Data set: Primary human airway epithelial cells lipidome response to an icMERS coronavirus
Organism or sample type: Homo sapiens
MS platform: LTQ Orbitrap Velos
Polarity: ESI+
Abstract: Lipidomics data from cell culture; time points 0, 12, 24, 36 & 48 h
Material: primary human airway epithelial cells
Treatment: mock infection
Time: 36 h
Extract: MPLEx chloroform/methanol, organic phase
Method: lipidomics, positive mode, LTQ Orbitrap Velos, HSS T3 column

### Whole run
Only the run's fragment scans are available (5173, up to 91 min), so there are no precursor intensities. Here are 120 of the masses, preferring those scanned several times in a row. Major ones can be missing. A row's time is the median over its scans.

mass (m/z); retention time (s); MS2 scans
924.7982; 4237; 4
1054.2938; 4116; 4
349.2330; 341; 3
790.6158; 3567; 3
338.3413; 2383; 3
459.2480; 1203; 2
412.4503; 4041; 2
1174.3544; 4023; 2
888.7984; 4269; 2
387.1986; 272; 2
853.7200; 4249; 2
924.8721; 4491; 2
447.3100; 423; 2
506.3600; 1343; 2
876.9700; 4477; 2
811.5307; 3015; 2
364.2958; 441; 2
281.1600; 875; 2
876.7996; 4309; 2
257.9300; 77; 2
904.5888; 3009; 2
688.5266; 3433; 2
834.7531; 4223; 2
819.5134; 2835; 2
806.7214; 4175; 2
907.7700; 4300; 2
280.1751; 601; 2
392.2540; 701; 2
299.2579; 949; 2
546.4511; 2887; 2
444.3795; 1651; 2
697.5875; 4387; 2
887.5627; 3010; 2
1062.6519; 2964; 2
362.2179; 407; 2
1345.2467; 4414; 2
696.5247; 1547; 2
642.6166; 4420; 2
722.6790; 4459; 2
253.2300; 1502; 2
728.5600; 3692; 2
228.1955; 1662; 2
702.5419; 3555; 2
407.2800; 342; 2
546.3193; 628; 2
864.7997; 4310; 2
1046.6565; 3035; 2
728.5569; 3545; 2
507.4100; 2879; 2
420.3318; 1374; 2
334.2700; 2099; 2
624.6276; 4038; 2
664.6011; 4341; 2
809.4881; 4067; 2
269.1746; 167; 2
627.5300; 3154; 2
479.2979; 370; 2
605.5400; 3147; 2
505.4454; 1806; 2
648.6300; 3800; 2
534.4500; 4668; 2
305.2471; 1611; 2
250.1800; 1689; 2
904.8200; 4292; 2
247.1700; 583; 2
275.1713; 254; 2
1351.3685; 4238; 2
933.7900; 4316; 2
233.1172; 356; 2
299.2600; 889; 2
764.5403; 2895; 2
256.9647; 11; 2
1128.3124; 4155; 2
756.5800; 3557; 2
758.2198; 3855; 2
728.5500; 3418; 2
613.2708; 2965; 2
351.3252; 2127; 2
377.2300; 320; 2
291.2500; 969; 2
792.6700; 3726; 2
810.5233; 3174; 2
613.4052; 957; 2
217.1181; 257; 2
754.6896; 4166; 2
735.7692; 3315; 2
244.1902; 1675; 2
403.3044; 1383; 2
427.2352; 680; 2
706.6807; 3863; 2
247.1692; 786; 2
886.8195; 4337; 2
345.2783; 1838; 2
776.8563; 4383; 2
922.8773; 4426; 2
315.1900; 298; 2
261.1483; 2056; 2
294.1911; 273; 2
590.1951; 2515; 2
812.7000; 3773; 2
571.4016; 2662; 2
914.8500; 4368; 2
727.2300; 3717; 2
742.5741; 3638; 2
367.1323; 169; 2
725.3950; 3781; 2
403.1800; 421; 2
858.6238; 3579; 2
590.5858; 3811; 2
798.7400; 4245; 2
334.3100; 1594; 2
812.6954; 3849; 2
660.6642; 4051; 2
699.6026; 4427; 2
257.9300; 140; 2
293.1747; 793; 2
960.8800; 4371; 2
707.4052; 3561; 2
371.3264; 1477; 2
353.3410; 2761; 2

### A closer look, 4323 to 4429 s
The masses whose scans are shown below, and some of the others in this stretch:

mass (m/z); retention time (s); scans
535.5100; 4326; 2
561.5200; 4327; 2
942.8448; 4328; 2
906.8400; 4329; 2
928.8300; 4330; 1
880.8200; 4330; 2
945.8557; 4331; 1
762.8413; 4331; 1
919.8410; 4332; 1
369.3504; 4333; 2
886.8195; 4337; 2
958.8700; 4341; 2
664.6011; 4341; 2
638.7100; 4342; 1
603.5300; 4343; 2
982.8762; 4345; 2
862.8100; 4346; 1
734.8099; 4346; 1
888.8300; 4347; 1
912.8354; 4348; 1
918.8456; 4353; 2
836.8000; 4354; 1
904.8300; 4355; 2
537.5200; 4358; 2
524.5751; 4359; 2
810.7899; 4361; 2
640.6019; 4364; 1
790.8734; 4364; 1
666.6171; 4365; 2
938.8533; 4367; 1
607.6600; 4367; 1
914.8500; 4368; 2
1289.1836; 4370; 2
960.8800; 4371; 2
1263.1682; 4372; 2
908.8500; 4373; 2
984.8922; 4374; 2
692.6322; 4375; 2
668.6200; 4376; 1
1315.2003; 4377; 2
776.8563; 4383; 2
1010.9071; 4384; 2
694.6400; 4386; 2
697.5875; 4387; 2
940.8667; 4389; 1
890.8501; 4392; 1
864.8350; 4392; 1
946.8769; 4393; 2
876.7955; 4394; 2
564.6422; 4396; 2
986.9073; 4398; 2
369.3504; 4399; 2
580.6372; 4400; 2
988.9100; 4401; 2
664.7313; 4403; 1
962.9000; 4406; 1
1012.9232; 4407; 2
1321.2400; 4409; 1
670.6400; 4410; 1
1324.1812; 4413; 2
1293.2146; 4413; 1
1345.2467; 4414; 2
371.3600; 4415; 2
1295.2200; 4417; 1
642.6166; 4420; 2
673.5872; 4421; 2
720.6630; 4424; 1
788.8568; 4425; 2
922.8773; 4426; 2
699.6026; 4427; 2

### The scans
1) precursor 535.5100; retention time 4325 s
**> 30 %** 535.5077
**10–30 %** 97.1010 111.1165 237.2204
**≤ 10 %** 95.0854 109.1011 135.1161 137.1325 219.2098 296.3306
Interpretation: Best ion formula, uncertain: C35H67O3+.
Annotated peaks: m/z 95.0854 C7H11+; m/z 97.1010 C7H13+; m/z 109.1011 C8H13+; m/z 111.1165 C8H15+; m/z 135.1161 C10H15+; m/z 137.1325 C10H17+; m/z 219.2098 C16H27+; m/z 237.2204 C16H29O+; m/z 535.5077 C35H67O3+ (precursor)

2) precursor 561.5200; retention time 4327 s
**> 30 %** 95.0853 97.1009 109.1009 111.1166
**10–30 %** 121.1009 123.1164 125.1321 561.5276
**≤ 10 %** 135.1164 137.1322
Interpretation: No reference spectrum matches. Formula candidates: C37H69O3+ 0.30; C32H69N2O5+ 0.10. By mass alone: 137.1322 C10H17+, 135.1164 C10H15+, 125.1321 C9H17+, 123.1164 C9H15+, 121.1009 C9H13+, 111.1166 C8H15+, 109.1009 C8H13+, 97.1009 C7H13+, 95.0853 C7H11+.

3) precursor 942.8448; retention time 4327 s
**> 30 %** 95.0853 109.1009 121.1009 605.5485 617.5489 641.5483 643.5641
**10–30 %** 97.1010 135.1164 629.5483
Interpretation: Level 3: TG 57:4 | C60H108O6 | [M+NH4]+.
Annotated peaks: m/z 95.0853 C7H11+; m/z 97.1010 C7H13+; m/z 109.1009 C8H13+; m/z 121.1009 C9H13+; m/z 135.1164 C10H15+; m/z 605.5485 C39H73O4+; m/z 617.5489 C40H73O4+; m/z 629.5483 C41H73O4+; m/z 641.5483 C42H73O4+; m/z 643.5641 C42H75O4+

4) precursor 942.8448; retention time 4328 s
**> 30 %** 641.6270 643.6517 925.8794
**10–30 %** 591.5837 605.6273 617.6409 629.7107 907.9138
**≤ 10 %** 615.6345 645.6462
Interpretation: Best ion formula, uncertain: C60H112NO6+.

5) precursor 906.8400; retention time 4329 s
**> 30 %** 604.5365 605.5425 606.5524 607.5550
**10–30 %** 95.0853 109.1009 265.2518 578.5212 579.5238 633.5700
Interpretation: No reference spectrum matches. Formula: undetermined. By mass alone: 109.1009 C8H13+, 95.0853 C7H11+.

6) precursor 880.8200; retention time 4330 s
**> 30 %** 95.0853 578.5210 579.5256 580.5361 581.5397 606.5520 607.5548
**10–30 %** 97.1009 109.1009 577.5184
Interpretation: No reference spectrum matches. Formula: undetermined. By mass alone: 109.1009 C8H13+, 97.1009 C7H13+, 95.0853 C7H11+.

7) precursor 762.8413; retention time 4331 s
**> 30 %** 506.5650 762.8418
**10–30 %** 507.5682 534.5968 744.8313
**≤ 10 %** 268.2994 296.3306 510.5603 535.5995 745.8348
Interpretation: Tentatively hexadecyl-hydroxy-dioctadecylazanium, CCCCCCCCCCCCCCCCCC[N+](O)(CCCCCCCCCCCCCCCC)CCCCCCCCCCCCCCCCCC or a related isomer (C52H108NO, [M]+).
Annotated peaks: m/z 268.2994 C18H38N+; m/z 296.3306 C20H42N+; m/z 506.5650 C35H72N+; m/z 510.5603 C34H72NO+; m/z 534.5968 C37H76N+; m/z 744.8313 C52H106N+ loss of H2O; m/z 762.8418 C52H108NO+ (precursor)

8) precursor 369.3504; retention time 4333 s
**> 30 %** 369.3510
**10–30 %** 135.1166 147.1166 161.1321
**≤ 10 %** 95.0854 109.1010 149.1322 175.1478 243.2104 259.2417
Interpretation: Ion formula C27H45+; adduct and structure open.
Annotated peaks: m/z 95.0854 C7H11+; m/z 109.1010 C8H13+; m/z 135.1166 C10H15+; m/z 147.1166 C11H15+; m/z 149.1322 C11H17+; m/z 161.1321 C12H17+; m/z 175.1478 C13H19+; m/z 243.2104 C18H27+; m/z 259.2417 C19H31+; m/z 369.3510 C27H45+ (precursor)

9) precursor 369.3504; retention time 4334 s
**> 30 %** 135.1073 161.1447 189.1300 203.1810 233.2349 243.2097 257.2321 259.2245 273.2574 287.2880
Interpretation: Best ion formula, uncertain: C27H45+. Some main peaks are unassigned, so the spectrum may be mixed.

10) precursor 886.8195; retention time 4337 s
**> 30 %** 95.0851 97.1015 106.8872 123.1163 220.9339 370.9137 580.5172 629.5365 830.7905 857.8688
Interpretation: Best ion formula, uncertain: C57H108NO5+.

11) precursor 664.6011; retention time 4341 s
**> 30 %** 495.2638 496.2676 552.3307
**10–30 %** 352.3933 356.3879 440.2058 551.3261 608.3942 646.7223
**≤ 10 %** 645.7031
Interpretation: Best ion formula, uncertain: C45H78NO2+. A better scan would help confirm this.

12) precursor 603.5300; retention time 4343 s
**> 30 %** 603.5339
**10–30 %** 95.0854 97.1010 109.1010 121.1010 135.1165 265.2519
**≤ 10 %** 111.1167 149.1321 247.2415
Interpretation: Ion formula C39H71O4+; adduct and structure open.
Annotated peaks: m/z 95.0854 C7H11+; m/z 97.1010 C7H13+; m/z 109.1010 C8H13+; m/z 111.1167 C8H15+; m/z 121.1010 C9H13+; m/z 135.1165 C10H15+; m/z 149.1321 C11H17+; m/z 247.2415 C18H31+; m/z 265.2519 C18H33O+; m/z 603.5339 C39H71O4+ (precursor)

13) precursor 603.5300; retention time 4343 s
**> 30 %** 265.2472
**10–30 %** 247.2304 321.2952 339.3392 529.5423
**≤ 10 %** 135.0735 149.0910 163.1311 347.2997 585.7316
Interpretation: Ion formula C39H71O4+; adduct and structure open. A better scan would help confirm this. Some main peaks are unassigned, so the spectrum may be mixed.

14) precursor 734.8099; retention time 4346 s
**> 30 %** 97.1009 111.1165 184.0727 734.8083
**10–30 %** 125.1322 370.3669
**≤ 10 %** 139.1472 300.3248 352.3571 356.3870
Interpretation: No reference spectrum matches. Formula: undetermined. By mass alone: 125.1322 C9H17+, 111.1165 C8H15+, 97.1009 C7H13+.

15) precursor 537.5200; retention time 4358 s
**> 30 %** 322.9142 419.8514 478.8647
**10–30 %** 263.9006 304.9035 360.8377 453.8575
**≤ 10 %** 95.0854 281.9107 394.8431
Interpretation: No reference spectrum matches. Formula: undetermined. By mass alone: 95.0854 C7H11+.

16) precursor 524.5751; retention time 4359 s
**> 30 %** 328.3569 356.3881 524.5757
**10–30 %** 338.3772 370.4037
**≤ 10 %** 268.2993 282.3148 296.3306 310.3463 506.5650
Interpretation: Ion formula C35H74NO+; adduct and structure open.
Annotated peaks: m/z 268.2993 C18H38N+; m/z 282.3148 C19H40N+; m/z 296.3306 C20H42N+; m/z 328.3569 C21H46NO+; m/z 338.3772 C23H48N+; m/z 356.3881 C23H50NO+; m/z 370.4037 C24H52NO+; m/z 524.5757 C35H74NO+ (precursor)

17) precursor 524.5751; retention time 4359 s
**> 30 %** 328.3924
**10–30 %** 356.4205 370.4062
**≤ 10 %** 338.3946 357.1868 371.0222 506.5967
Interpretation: Ion formula C35H74NO+; adduct and structure open. A better scan would help confirm this.

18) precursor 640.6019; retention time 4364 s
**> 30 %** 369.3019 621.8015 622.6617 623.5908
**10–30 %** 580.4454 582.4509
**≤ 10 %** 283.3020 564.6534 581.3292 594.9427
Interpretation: Likely inorganic or metal-containing ion.

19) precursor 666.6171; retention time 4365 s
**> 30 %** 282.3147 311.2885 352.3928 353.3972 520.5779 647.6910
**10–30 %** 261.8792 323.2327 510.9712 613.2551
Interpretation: Best ion formula, uncertain: C45H80NO2+.

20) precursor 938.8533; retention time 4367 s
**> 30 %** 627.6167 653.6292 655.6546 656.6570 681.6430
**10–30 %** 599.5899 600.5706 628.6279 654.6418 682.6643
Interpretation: Best ion formula, uncertain: C61H112NO5+. A better scan would help confirm this.
Annotated peaks: m/z 600.5706 C40H74NO2+; m/z 681.6430 C46H83NO2+•; m/z 682.6643 C47H86O2+•

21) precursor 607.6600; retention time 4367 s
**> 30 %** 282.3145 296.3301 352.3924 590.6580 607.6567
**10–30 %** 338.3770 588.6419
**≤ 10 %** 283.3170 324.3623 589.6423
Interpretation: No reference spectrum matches. Formula candidates: C39H83N4+ 0.08.

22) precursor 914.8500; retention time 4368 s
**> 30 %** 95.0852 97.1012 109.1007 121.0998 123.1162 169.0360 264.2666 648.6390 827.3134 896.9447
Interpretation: Best ion formula, uncertain: C59H112NO5+.

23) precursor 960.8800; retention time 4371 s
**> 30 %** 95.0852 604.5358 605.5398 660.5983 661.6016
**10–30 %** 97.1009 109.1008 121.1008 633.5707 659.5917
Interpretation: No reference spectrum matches. Formula: undetermined. By mass alone: 121.1008 C9H13+, 109.1008 C8H13+, 97.1009 C7H13+, 95.0852 C7H11+.

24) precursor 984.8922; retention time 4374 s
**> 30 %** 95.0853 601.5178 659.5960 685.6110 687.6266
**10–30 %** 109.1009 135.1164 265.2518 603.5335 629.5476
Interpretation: Level 3: TG 60:4 | C63H114O6 | [M+NH4]+.
Annotated peaks: m/z 95.0853 C7H11+; m/z 109.1009 C8H13+; m/z 135.1164 C10H15+; m/z 265.2518 C18H33O+; m/z 601.5178 C39H69O4+; m/z 603.5335 C39H71O4+; m/z 629.5476 C41H73O4+; m/z 659.5960 C43H79O4+; m/z 685.6110 C45H81O4+; m/z 687.6266 C45H83O4+

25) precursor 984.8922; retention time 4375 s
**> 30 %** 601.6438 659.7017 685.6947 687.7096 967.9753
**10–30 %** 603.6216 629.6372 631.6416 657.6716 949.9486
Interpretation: Best ion formula, uncertain: C63H118NO6+.

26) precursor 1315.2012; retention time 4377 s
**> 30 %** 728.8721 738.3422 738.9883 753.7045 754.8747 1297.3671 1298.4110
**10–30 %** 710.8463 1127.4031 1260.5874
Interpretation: Best ion formula, uncertain: C90H156NO4+. This ion alone may not settle the call. Some main peaks are unassigned, so the spectrum may be mixed.

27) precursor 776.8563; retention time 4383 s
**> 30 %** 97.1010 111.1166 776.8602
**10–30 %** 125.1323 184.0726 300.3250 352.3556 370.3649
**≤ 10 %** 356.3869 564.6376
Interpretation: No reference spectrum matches. Formula: undetermined. By mass alone: 125.1323 C9H17+, 111.1166 C8H15+, 97.1010 C7H13+.

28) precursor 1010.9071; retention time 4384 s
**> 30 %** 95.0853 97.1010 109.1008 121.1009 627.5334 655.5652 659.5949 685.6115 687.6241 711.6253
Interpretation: [M+NH4]+ of TG 62:5, C65H116O6 (rule-based lipid annotation).
Annotated peaks: m/z 95.0853 C7H11+; m/z 97.1010 C7H13+; m/z 109.1008 C8H13+; m/z 121.1009 C9H13+; m/z 627.5334 C41H71O4+; m/z 655.5652 C43H75O4+; m/z 659.5949 C43H79O4+; m/z 685.6115 C45H81O4+; m/z 687.6241 C45H83O4+; m/z 711.6253 C47H83O4+

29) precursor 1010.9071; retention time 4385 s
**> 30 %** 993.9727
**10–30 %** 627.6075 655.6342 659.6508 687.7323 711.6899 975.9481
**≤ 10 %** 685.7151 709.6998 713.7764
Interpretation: Best ion formula, uncertain: C65H120NO6+. Some main peaks are unassigned, so the spectrum may be mixed.

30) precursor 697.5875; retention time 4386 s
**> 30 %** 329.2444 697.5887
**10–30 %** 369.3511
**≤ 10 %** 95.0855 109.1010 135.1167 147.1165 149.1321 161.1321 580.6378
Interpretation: Ion C47H78NaO2+, likely [M+Na]+ of C47H78O2; structure open. Likely class: Steroids and steroid derivatives.
Annotated peaks: m/z 147.1165 C11H15+; m/z 161.1321 C12H17+; m/z 329.2444 C20H34NaO2+; m/z 369.3511 C27H45+; m/z 697.5887 C47H78NaO2+ (precursor)

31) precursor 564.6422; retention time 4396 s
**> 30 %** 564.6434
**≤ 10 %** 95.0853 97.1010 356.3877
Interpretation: Best ion formula, uncertain: C39H82N+.

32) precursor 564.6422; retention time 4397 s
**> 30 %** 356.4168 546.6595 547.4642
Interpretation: Best ion formula, uncertain: C39H82N+.

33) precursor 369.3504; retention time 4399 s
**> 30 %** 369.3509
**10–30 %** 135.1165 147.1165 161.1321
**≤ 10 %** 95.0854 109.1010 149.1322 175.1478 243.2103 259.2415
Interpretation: Ion formula C27H45+; adduct and structure open. Likely class: Steroids and steroid derivatives.
Annotated peaks: m/z 95.0854 C7H11+; m/z 109.1010 C8H13+; m/z 135.1165 C10H15+; m/z 147.1165 C11H15+; m/z 149.1322 C11H17+; m/z 161.1321 C12H17+; m/z 175.1478 C13H19+; m/z 243.2103 C18H27+; m/z 259.2415 C19H31+; m/z 369.3509 C27H45+ (precursor)

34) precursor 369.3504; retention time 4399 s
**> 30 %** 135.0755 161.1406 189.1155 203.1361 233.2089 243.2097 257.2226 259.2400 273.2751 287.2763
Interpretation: Best ion formula, uncertain: C27H45+. Some main peaks are unassigned, so the spectrum may be mixed.

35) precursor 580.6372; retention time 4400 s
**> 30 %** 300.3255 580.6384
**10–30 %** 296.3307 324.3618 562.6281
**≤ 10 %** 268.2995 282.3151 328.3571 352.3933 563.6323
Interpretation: Ion C39H82NO+, likely [M+H]+ of C39H81NO; structure open.
Annotated peaks: m/z 268.2995 C18H38N+; m/z 282.3151 C19H40N+; m/z 296.3307 C20H42N+; m/z 300.3255 C19H42NO+; m/z 324.3618 C22H46N+; m/z 352.3933 C24H50N+; m/z 562.6281 C39H80N+ loss of H2O; m/z 580.6384 C39H82NO+ (precursor)

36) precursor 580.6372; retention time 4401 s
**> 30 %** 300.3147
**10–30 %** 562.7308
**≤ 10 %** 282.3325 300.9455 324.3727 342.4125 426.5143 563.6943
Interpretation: Ion formula C39H82NO+; adduct and structure open. A better scan would help confirm this.

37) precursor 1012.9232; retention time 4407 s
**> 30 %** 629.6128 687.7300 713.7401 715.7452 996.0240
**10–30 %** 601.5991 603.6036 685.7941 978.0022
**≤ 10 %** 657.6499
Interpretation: Best ion formula, uncertain: C65H122NO6+.

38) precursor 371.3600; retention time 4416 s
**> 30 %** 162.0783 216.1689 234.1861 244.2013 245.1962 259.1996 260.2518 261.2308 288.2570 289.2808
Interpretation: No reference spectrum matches. Formula: undetermined.

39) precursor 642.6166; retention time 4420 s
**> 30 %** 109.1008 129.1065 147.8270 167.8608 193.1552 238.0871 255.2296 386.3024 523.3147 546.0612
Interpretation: Best ion formula, uncertain: C43H80NO2+.

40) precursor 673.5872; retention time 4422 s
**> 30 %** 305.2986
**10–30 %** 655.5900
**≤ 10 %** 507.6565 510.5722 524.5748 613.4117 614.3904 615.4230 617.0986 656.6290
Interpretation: Ion formula C45H78NaO2+; adduct and structure open. A better scan would help confirm this. Some main peaks are unassigned, so the spectrum may be mixed.

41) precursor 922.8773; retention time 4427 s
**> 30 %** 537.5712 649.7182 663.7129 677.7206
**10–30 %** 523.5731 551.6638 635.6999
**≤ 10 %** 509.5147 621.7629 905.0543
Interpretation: Ion C58H116NO6+, likely [M+NH4]+ of C58H112O6; structure open.

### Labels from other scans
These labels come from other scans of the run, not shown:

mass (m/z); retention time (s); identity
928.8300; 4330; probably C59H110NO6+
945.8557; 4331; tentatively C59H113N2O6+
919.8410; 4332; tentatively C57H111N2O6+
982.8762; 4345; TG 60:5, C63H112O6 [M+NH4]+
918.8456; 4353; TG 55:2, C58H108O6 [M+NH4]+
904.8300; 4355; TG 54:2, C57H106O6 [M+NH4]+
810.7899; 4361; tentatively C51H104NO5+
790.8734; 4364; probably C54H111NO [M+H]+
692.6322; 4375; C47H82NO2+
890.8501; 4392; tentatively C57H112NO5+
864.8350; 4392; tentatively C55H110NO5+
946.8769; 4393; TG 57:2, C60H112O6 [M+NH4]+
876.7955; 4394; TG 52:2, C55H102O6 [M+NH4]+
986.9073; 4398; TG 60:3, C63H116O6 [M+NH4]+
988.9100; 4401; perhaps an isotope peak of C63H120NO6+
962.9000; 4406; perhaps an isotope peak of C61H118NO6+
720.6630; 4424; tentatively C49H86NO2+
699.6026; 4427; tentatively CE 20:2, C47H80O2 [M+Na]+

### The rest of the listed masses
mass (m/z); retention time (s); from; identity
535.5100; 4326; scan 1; tentatively C35H67O3+
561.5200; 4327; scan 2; no label
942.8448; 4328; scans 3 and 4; TG 57:4, C60H108O6 [M+NH4]+
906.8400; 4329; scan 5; no label
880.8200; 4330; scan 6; no label
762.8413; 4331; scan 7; tentatively hexadecyl-hydroxy-dioctadecylazanium or an isomer, C52H108NO [M]+, usually a lab contaminant
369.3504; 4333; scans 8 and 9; C27H45+
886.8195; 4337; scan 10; tentatively C57H108NO5+
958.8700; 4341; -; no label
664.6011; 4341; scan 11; tentatively C45H78NO2+
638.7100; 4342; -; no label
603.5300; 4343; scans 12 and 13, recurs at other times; C39H71O4+ (perhaps background, or a peak's tail)
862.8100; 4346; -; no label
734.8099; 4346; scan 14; no label
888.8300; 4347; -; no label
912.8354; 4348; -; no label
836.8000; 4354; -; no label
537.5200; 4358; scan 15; no label
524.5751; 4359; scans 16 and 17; C35H74NO+
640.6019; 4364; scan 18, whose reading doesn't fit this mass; no label
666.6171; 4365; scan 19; tentatively C45H80NO2+
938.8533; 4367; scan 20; tentatively C61H112NO5+
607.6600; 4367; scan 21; no label
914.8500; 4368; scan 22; tentatively C59H112NO5+
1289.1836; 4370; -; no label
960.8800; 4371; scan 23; no label
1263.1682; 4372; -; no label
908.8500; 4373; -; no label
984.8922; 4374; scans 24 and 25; TG 60:4, C63H114O6 [M+NH4]+
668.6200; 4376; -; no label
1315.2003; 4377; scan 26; tentatively C90H156NO4+ (the spectrum may be mixed)
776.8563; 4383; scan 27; no label
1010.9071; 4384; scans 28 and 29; TG 62:5, C65H116O6 [M+NH4]+
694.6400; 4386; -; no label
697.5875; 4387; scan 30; probably C47H78O2 [M+Na]+
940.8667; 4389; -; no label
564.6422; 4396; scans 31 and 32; tentatively C39H82N+
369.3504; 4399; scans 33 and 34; C27H45+
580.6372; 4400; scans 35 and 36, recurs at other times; probably C39H81NO [M+H]+ (perhaps background, or a peak's tail)
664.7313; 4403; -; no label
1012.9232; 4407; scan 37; tentatively C65H122NO6+
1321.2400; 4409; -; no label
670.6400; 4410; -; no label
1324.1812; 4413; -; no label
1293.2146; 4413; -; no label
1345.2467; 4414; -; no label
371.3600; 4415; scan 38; no label
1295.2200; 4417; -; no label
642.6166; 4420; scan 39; tentatively C43H80NO2+
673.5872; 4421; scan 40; probably C45H78NaO2+ (the spectrum may be mixed)
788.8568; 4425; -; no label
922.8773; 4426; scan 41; probably C58H112O6 [M+NH4]+